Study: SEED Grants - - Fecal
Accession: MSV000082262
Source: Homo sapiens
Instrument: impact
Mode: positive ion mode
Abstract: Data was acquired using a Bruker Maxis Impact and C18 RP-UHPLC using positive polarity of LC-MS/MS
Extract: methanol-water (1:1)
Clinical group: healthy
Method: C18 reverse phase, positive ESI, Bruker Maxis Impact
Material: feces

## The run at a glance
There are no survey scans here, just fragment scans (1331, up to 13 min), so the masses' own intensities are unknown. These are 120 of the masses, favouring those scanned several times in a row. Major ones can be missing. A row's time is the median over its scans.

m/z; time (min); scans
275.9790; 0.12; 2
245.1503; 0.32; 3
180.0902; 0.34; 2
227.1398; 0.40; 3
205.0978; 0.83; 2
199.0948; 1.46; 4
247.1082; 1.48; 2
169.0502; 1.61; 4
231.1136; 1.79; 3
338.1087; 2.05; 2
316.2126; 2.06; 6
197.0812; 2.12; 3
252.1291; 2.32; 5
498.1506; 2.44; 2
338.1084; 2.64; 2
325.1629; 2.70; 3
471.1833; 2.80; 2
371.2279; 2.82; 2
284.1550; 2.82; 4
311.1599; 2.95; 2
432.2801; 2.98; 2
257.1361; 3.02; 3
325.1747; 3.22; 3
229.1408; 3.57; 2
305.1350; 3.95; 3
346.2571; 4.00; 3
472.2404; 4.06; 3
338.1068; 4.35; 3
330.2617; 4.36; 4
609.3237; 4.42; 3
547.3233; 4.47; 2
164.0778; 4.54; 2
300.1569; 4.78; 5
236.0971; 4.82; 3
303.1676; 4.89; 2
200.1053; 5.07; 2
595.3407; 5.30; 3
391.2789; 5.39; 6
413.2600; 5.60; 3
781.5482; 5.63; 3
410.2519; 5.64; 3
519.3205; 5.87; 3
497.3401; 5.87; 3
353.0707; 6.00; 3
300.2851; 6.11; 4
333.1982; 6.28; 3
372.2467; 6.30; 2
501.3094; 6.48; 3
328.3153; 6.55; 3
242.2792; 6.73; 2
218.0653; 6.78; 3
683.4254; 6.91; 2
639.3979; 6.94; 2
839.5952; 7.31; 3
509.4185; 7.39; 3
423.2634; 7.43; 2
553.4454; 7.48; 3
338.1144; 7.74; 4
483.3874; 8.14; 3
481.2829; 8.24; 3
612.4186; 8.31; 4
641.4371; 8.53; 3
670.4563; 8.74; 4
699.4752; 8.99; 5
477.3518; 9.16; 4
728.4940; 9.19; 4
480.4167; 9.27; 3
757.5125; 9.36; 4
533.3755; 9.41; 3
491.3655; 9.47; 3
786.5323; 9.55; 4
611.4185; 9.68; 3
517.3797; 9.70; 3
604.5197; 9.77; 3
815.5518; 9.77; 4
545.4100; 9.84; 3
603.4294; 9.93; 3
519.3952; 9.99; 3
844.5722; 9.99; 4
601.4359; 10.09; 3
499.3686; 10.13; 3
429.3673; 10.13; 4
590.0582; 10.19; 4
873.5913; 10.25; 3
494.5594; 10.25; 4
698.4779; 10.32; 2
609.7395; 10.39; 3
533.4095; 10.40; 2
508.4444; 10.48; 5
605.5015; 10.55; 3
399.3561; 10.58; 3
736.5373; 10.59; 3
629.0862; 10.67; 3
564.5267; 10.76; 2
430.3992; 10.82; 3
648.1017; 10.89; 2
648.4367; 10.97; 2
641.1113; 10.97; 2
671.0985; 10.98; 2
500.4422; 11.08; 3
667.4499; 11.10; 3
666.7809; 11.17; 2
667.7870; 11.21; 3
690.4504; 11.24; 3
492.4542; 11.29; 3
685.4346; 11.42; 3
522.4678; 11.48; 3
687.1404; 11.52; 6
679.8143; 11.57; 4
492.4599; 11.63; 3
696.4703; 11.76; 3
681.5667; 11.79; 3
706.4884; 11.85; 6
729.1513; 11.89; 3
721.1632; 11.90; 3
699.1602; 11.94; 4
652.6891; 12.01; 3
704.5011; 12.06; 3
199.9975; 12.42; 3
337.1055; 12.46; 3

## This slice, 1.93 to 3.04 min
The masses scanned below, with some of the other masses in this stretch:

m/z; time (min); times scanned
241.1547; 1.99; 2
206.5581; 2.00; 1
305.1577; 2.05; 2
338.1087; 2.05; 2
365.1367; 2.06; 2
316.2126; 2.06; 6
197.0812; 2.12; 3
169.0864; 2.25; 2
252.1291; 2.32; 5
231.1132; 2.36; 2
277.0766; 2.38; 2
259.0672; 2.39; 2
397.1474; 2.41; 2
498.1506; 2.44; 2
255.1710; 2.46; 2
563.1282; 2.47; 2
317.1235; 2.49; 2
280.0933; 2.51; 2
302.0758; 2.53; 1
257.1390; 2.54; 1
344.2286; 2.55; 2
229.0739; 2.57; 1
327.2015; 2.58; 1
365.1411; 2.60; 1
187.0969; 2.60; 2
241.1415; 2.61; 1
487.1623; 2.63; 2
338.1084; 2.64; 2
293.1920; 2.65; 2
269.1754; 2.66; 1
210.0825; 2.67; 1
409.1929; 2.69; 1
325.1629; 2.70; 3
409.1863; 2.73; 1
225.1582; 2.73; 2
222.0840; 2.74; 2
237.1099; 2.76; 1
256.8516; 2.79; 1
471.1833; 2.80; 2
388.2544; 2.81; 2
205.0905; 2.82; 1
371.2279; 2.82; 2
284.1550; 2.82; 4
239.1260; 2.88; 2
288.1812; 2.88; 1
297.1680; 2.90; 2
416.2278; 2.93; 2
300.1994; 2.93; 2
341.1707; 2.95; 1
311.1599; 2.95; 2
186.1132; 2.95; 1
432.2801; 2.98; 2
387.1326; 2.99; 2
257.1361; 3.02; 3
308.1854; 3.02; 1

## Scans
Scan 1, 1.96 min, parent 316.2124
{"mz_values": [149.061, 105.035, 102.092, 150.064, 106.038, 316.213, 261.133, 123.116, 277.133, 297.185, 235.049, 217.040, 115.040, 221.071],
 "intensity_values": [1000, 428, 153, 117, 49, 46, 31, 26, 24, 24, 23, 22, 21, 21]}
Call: Likely formula C16H29NO5 ([M+H]+, ion C16H30NO5+). This scan alone may not settle the call. Confidence 0.83.
Chance of each structure for C16H29NO5 [M+H]+:
COC(=O)CCC(=O)OCCN1C(C)(C)CC(O)CC1(C)C: 0.17
COC(=O)CCC(=O)OC1CC(C)(C)N(CCO)C(C)(C)C1 (in silico): 0.04
something else: 0.79
Peak formulas, by exact mass:
102.092 C5H12NO+
105.035 C7H5O+
149.061 C9H9O2+
316.213 C16H30NO5+ (precursor)

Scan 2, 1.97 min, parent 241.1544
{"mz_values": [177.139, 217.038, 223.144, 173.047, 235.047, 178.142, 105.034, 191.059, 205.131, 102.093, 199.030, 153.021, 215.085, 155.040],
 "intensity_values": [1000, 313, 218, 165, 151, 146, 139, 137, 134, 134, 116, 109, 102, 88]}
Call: Mass differences fit H2O to 223.144, CH2O2 + H2O to 177.139.

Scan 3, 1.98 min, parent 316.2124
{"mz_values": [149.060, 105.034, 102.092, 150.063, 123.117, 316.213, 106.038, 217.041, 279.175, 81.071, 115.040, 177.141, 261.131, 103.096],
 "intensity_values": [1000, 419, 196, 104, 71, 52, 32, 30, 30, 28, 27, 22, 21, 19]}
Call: Likely formula C16H29NO5 ([M+H]+, ion C16H30NO5+). This scan alone may not settle the call. Confidence 0.81.
Chance of each structure for C16H29NO5 [M+H]+:
COC(=O)CCC(=O)OCCN1C(C)(C)CC(O)CC1(C)C: 0.17
COC(=O)CCC(=O)OC1CC(C)(C)N(CCO)C(C)(C)C1 (in silico): 0.04
something else: 0.79
Peak formulas, by exact mass:
102.092 C5H12NO+
105.034 C7H5O+
123.117 C9H15+
149.060 C9H9O2+
316.213 C16H30NO5+ (precursor)

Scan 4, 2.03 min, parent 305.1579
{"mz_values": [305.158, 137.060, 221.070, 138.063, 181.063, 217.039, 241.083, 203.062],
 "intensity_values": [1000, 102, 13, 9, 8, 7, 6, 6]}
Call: [M+Na]+ of C12H26O7, probably Hexaethylene glycol, OCCOCCOCCOCCOCCOCCO. This ion alone may not settle the call. Confidence 0.80.
Peak formulas, by exact mass:
137.060 C8H9O2+
305.158 C12H26NaO7+ (precursor)

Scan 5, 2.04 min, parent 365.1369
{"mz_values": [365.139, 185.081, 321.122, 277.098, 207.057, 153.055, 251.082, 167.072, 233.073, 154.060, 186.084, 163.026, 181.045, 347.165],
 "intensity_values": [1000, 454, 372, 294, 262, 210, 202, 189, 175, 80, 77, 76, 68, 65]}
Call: Ion formula C20H22NaO5+; adduct and structure open. This ion alone may not settle the call.

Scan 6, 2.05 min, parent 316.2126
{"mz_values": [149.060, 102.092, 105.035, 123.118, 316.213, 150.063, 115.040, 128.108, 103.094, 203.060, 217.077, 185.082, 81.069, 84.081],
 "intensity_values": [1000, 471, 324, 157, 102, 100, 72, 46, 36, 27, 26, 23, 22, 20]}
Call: Likely formula C16H29NO5 ([M+H]+, ion C16H30NO5+). This scan alone may not settle the call. Confidence 0.74.
Peak formulas, by exact mass:
102.092 C5H12NO+
105.035 C7H5O+
115.040 C5H7O3+
123.118 C9H15+
128.108 C7H14NO+
149.060 C9H9O2+
316.213 C16H30NO5+ (precursor)

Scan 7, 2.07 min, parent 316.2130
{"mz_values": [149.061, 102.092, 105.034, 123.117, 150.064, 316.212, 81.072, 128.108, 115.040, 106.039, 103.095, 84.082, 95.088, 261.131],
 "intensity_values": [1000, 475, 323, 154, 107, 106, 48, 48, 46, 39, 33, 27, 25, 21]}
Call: Likely formula C16H29NO5 ([M+H]+, ion C16H30NO5+). This scan alone may not settle the call. Confidence 0.79.
Chance of each structure for C16H29NO5 [M+H]+:
COC(=O)CCC(=O)OCCN1C(C)(C)CC(O)CC1(C)C: 0.09
CC1(C)CC(OC(=O)CCCC(=O)O)CC(C)(C)N1CCO (in silico): 0.03
something else: 0.88
Peak formulas, by exact mass:
81.072 C6H9+
102.092 C5H12NO+
105.034 C7H5O+
115.040 C5H7O3+
123.117 C9H15+
128.108 C7H14NO+
149.061 C9H9O2+
316.212 C16H30NO5+ (precursor)

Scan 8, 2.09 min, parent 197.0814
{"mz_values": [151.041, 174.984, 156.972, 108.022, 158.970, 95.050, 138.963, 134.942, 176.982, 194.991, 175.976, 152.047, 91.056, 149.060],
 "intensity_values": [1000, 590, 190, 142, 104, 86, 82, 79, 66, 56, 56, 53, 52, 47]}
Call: Best ion formula, uncertain: C10H13O4+. Confidence 0.64.
Chance of each structure for C10H12O4 [M+H]+:
Ethyl vanillate, CCOC(=O)c1ccc(O)c(OC)c1: 0.29
something else: 0.71
Peak formulas, by exact mass:
91.056 C7H7+
95.050 C6H7O+
149.060 C9H9O2+ (loss of CH4O2)
151.041 C8H7O3+ (loss of C2H6O)

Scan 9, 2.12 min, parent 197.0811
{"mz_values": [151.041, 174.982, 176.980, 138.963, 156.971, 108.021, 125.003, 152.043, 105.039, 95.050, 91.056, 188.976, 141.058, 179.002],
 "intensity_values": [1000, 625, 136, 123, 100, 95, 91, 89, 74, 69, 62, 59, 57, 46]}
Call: Best ion formula, uncertain: C10H13O4+. Confidence 0.64.
Chance of each structure for C10H12O4 [M+H]+:
Ethyl vanillate, CCOC(=O)c1ccc(O)c(OC)c1: 0.29
something else: 0.71
Peak formulas, by exact mass:
91.056 C7H7+
95.050 C6H7O+
151.041 C8H7O3+ (loss of C2H6O)

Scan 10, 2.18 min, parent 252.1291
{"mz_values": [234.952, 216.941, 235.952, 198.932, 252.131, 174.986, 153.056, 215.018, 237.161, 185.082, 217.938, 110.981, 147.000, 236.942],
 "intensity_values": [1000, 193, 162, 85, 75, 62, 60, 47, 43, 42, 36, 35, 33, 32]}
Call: Likely inorganic or metal-containing ion. Confidence 0.80.

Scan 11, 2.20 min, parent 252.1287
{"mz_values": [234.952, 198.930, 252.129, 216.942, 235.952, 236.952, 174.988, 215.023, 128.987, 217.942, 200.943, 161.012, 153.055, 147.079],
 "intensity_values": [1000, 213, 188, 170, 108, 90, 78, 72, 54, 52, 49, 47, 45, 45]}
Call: Likely inorganic or metal-containing ion. Confidence 0.80.

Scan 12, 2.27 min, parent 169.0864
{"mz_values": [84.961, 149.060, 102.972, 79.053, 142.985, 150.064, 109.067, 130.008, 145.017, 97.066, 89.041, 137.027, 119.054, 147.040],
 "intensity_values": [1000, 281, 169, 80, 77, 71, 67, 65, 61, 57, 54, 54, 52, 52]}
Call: Best ion formula, uncertain: C9H13O3+. Some main peaks are unassigned, so the spectrum may be mixed.

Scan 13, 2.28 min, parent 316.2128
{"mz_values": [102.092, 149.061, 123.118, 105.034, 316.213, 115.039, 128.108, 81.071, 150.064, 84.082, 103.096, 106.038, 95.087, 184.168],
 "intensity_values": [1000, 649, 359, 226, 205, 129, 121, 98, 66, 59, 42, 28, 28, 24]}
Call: Likely formula C16H29NO5 ([M+H]+, ion C16H30NO5+). Confidence 0.89.
Chance of each structure for C16H29NO5 [M+H]+:
COC(=O)CCC(=O)OCCN1C(C)(C)CC(O)CC1(C)C: 0.21
COC(=O)CCC(=O)OC1CC(C)(C)N(CCO)C(C)(C)C1 (in silico): 0.06
something else: 0.73
Peak formulas, by exact mass:
81.071 C6H9+
84.082 C5H10N+
102.092 C5H12NO+
105.034 C7H5O+
115.039 C5H7O3+
123.118 C9H15+
128.108 C7H14NO+
149.061 C9H9O2+
316.213 C16H30NO5+ (precursor)

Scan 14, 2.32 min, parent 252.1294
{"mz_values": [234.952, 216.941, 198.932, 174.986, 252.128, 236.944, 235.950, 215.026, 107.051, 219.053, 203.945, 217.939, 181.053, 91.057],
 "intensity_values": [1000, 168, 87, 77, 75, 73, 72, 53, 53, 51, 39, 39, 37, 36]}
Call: Likely inorganic or metal-containing ion. Confidence 0.80.

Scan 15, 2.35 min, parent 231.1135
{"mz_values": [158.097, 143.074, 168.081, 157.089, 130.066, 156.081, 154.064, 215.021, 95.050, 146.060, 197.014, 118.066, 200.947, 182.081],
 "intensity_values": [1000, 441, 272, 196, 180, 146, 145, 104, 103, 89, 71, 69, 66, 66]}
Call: C13H14N2O2, [M+H]+: Tetrahydroharman-3-carboxylic acid or an isomer (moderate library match). CC1NC(C(=O)O)Cc2c1[nH]c1ccccc21.
Peak formulas, by exact mass:
118.066 C8H8N+
130.066 C9H8N+
146.060 C9H8NO+ (loss of C4H7NO)
154.064 C11H8N+ (loss of C2H7NO2)
156.081 C11H10N+ (loss of C2H5NO2)
158.097 C11H12N+ (loss of C2H3NO2)
168.081 C12H10N+ (loss of CH5NO2)

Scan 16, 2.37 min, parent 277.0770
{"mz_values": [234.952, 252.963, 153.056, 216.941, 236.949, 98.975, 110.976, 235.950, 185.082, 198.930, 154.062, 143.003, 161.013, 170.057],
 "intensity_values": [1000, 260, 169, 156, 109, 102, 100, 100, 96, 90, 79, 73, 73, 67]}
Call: Best ion formula, uncertain: C12H13N4O2S+. This scan alone may not settle the call. Some main peaks are unassigned, so the spectrum may be mixed.

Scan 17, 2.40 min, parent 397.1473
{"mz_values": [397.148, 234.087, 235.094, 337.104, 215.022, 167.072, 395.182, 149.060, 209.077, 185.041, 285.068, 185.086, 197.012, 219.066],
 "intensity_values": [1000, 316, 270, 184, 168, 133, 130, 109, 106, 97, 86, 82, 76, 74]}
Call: Likely formula C17H26O9 ([M+Na]+, ion C17H26NaO9+). Confidence 0.94.
Chance of each structure for C17H26O9 [M+Na]+:
Dihydrosyringin, COc1cc(CCCO)cc(OC)c1OC1OC(CO)C(O)C(O)C1O: 0.18
something else: 0.82
Peak formulas, by exact mass:
149.060 C9H9O2+
167.072 C9H11O3+
209.077 C9H14NaO4+
215.022 C8H7O7+
219.066 C10H12NaO4+
235.094 C11H16NaO4+
397.148 C17H26NaO9+ (precursor)

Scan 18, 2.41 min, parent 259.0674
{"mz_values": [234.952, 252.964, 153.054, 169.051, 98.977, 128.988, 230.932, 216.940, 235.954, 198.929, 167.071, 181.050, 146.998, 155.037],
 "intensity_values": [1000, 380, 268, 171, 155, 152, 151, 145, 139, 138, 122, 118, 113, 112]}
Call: Unassigned.

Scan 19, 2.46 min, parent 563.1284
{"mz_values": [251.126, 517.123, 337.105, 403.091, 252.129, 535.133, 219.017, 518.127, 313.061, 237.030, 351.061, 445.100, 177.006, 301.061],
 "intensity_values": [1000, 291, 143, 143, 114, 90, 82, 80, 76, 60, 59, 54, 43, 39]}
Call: Mass differences fit CH2O2 to 517.123. Ranked ion formulas (unconfirmed): C28H23N2O11+ 0.11.

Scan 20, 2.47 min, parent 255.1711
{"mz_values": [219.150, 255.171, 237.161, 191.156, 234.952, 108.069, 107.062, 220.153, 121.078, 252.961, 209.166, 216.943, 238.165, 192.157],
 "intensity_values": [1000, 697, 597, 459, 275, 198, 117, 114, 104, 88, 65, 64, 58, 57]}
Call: Likely formula C13H22N2O3 ([M+H]+, ion C13H23N2O3+). Confidence 0.98. Likely class: Hydroxy acids and derivatives.
Peak formulas, by exact mass:
107.062 C6H7N2+
121.078 C7H9N2+
191.156 C12H19N2+ (loss of CH2O2 + H2O)
209.166 C12H21N2O+ (loss of CH2O2)
219.150 C13H19N2O+ (loss of 2 H2O)
237.161 C13H21N2O2+ (loss of H2O)
255.171 C13H23N2O3+ (precursor)

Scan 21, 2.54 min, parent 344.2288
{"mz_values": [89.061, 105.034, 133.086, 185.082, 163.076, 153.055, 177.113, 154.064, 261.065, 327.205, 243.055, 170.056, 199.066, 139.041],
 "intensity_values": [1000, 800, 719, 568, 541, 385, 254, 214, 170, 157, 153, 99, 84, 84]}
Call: [M+NH4]+ of C14H30O8, probably heptaethylene glycol, OCCOCCOCCOCCOCCOCCOCCO. Confidence 0.86.
Chance of each structure for C14H30O8 [M+NH4]+:
heptaethylene glycol, OCCOCCOCCOCCOCCOCCOCCO: 0.86
something else: 0.14
Peak formulas, by exact mass:
89.061 C4H9O2+
105.034 C7H5O+
133.086 C6H13O3+
139.041 C7H7O3+
153.055 C8H9O3+
163.076 C10H11O2+
177.113 C8H17O4+
185.082 C9H13O4+
327.205 C14H31O8+ (loss of NH3)

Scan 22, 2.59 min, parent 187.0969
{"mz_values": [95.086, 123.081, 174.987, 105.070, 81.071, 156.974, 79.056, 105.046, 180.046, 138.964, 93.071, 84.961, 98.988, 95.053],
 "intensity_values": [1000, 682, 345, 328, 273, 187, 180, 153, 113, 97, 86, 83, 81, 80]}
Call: Likely formula C9H14O4 ([M+H]+, ion C9H15O4+). Confidence 0.95.
Peak formulas, by exact mass:
79.056 C6H7+
81.071 C6H9+
93.071 C7H9+ (loss of C2H6O4)
95.086 C7H11+ (loss of C2H4O4)
105.070 C8H9+
123.081 C8H11O+ (loss of CH2O2 + H2O)

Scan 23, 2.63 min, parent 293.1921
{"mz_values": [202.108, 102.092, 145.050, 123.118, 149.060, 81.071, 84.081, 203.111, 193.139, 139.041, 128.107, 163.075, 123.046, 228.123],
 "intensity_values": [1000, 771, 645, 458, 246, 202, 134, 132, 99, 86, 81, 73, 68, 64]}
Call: By mass alone: 123.118 C9H15+, 84.081 C5H10N+, 81.071 C6H9+.

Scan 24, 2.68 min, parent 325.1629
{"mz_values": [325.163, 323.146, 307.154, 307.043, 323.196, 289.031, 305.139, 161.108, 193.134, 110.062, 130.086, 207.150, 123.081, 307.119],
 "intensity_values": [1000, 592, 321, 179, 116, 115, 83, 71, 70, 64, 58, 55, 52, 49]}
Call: Mass differences fit H2O to 307.154.

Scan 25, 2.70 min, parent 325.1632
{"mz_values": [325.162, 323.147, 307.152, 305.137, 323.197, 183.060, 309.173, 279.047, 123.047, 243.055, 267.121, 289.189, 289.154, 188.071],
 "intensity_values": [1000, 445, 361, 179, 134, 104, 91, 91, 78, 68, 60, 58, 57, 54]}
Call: Mass differences fit H2O to 307.152, HCl to 289.189.

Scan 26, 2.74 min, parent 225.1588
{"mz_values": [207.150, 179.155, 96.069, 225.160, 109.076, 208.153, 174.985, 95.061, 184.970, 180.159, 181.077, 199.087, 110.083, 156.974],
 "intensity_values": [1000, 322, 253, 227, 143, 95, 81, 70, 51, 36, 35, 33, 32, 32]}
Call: Likely formula C12H20N2O2 ([M+H]+, ion C12H21N2O2+). Confidence 0.99.
Chance of each structure for C12H20N2O2 [M+H]+:
8-(1-methylimidazol-2-yl)octanoic acid, Cn1ccnc1CCCCCCCC(=O)O: 0.50
something else: 0.50
Peak formulas, by exact mass:
95.061 C5H7N2+
109.076 C6H9N2+
179.155 C11H19N2+ (loss of CH2O2)
207.150 C12H19N2O+ (loss of H2O)
225.160 C12H21N2O2+ (precursor)

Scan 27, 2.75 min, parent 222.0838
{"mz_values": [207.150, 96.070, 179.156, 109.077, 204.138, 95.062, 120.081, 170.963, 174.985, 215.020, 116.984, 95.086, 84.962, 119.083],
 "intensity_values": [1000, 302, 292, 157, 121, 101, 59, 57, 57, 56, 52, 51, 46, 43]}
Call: By mass alone: 109.077 C6H9N2+, 95.062 C5H7N2+.

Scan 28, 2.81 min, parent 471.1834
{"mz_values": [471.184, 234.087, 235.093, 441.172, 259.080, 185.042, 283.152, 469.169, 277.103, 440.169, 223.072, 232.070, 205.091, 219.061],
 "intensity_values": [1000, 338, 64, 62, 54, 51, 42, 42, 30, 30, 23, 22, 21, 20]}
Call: Likely formula C20H32O11 ([M+Na]+, ion C20H32NaO11+). Confidence 0.97.
Chance of each structure for C20H32O11 [M+Na]+:
COc1cc(CCCO)cc(OC)c1OC(CO)COC1OC(CO)C(O)C(O)C1O (in silico): 0.16
COc1cc(OC(CO)COC2OC(CO)C(O)C(O)C2O)c(OC)cc1CCCO: 0.08
something else: 0.76
Peak formulas, by exact mass:
185.042 C6H10NaO5+
219.061 C10H12NaO4+
277.103 C13H18NaO5+
441.172 C19H30NaO10+ (loss of CH2O)
471.184 C20H32NaO11+ (precursor)

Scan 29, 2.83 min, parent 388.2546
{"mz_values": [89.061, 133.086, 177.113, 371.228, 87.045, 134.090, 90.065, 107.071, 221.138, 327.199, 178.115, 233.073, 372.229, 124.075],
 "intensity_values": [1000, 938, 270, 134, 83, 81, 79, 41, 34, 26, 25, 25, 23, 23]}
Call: [M+NH4]+ of C16H34O9, probably Octaethylene glycol, OCCOCCOCCOCCOCCOCCOCCOCCO. Confidence 0.87. Likely class: Organooxygen compounds.
Chance of each structure for C16H34O9 [M+NH4]+:
Octaethylene glycol, OCCOCCOCCOCCOCCOCCOCCOCCO: 0.87
something else: 0.13
Peak formulas, by exact mass:
87.045 C4H7O2+
89.061 C4H9O2+
107.071 C4H11O3+
133.086 C6H13O3+
177.113 C8H17O4+
371.228 C16H35O9+ (loss of NH3)

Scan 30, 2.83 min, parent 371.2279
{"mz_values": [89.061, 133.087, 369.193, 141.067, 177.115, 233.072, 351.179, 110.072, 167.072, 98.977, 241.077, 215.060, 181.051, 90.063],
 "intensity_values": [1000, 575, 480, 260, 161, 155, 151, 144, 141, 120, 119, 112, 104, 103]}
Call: Appears at about the same time as scan 29, and the two masses fit one molecule, C16H34O9, as [M+NH4]+ there and [M+H]+ here. Tentatively Octaethylene glycol, OCCOCCOCCOCCOCCOCCOCCOCCO (C16H34O9, [M+H]+). This scan alone may not settle the call. Confidence 0.64.
Chance of each structure for C16H34O9 [M+H]+:
Octaethylene glycol, OCCOCCOCCOCCOCCOCCOCCOCCO: 0.64
something else: 0.36
Peak formulas, by exact mass:
89.061 C4H9O2+
133.087 C6H13O3+
167.072 C9H11O3+
177.115 C8H17O4+
181.051 C9H9O4+

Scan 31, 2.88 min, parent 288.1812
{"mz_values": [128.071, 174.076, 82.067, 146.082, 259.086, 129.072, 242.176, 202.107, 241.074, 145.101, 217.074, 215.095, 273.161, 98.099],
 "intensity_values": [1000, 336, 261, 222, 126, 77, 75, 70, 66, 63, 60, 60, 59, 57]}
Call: Likely formula C14H25NO5 ([M+H]+, ion C14H26NO5+). Confidence 0.80.
Peak formulas, by exact mass:
82.067 C5H8N+
98.099 C6H12N+
128.071 C6H10NO2+
145.101 C11H13+
146.082 C6H12NO3+
174.076 C7H12NO4+
202.107 C9H16NO4+ (loss of C5H10O)
242.176 C13H24NO3+ (loss of CH2O2)

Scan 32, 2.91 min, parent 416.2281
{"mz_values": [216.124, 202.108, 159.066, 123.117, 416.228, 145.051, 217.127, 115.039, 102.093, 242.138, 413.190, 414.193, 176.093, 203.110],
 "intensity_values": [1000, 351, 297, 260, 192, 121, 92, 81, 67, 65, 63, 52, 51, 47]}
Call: Likely formula C20H33NO8 ([M+H]+, ion C20H34NO8+). Confidence 0.97.
Chance of each structure for C20H33NO8 [M+H]+:
COC(=O)CCC(=O)OCCN1C(C)(C)CC(OC(=O)CCC(=O)O)CC1(C)C (in silico): 0.17
something else: 0.83
Peak formulas, by exact mass:
102.093 C5H12NO+
115.039 C5H7O3+
123.117 C9H15+
145.051 C6H9O4+
159.066 C7H11O4+
176.093 C7H14NO4+
202.108 C9H16NO4+
216.124 C10H18NO4+
242.138 C12H20NO4+
416.228 C20H34NO8+ (precursor)

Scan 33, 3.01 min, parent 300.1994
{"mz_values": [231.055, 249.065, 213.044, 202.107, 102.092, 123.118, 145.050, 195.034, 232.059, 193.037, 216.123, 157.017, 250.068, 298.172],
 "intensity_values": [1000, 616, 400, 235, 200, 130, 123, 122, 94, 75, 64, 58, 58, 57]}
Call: Best ion formula, uncertain: C12H30NO7+. This spectrum alone may not be enough to confirm it. Some main peaks are unassigned, so the spectrum may be mixed.

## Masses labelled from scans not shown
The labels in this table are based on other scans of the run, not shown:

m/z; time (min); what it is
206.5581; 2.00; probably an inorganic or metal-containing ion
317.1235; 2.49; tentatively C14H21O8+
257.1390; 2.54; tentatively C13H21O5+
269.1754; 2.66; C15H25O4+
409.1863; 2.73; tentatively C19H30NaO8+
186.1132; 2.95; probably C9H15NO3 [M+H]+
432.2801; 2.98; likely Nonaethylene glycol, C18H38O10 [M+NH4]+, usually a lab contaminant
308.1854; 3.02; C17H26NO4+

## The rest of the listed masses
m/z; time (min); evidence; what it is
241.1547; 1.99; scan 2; unassigned
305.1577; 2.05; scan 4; likely Hexaethylene glycol, C12H26O7 [M+Na]+, usually a lab contaminant
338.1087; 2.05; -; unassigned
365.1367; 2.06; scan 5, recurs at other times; probably C20H22NaO5+ (perhaps background, or a peak's tail)
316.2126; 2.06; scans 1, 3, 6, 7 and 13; probably C16H29NO5 [M+H]+
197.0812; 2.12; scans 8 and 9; tentatively C10H13O4+
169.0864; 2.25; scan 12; tentatively C9H13O3+ (the spectrum may be mixed)
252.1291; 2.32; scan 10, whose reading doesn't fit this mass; unassigned
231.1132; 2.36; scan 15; tentatively Tetrahydroharman-3-carboxylic acid or an isomer, C13H14N2O2 [M+H]+
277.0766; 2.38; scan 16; tentatively C12H13N4O2S+ (the spectrum may be mixed)
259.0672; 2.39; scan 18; unassigned
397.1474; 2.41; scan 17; probably C17H26O9 [M+Na]+
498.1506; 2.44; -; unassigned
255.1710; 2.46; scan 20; probably C13H22N2O3 [M+H]+
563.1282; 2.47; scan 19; unassigned
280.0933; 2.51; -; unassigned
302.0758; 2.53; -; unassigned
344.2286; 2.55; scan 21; likely heptaethylene glycol, C14H30O8 [M+NH4]+, usually a lab contaminant
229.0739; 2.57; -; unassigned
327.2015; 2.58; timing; probably [M+H]+ of the molecule that gives 344.2286 (likely heptaethylene glycol), usually a lab contaminant
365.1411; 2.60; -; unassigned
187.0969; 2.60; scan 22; probably C9H14O4 [M+H]+
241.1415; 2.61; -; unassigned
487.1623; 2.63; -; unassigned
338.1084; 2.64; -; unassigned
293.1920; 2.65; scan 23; unassigned
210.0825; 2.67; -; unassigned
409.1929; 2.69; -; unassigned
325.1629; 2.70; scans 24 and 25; unassigned
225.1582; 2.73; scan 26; probably C12H20N2O2 [M+H]+
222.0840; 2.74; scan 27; unassigned
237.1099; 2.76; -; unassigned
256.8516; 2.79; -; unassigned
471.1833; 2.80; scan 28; probably C20H32O11 [M+Na]+
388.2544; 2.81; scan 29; likely Octaethylene glycol, C16H34O9 [M+NH4]+, usually a lab contaminant
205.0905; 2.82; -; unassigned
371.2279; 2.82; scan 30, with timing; probably [M+H]+ of the molecule that gives 388.2544 (likely Octaethylene glycol), usually a lab contaminant
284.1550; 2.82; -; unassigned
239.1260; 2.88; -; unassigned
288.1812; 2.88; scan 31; probably C14H25NO5 [M+H]+
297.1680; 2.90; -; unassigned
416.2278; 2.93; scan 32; probably C20H33NO8 [M+H]+
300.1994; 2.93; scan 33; tentatively C12H30NO7+ (the spectrum may be mixed)
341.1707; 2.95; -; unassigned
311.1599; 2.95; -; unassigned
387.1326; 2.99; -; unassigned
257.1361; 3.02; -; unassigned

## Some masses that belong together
- At 2.55 min, 2 masses probably come from one molecule, likely heptaethylene glycol (C14H30O8), usually a lab contaminant: 344.2286 [M+NH4]+ and 327.2015 [M+H]+.
- At 2.81 min, 2 masses probably come from one molecule, likely Octaethylene glycol (C16H34O9), usually a lab contaminant: 388.2544 [M+NH4]+ and 371.2279 [M+H]+.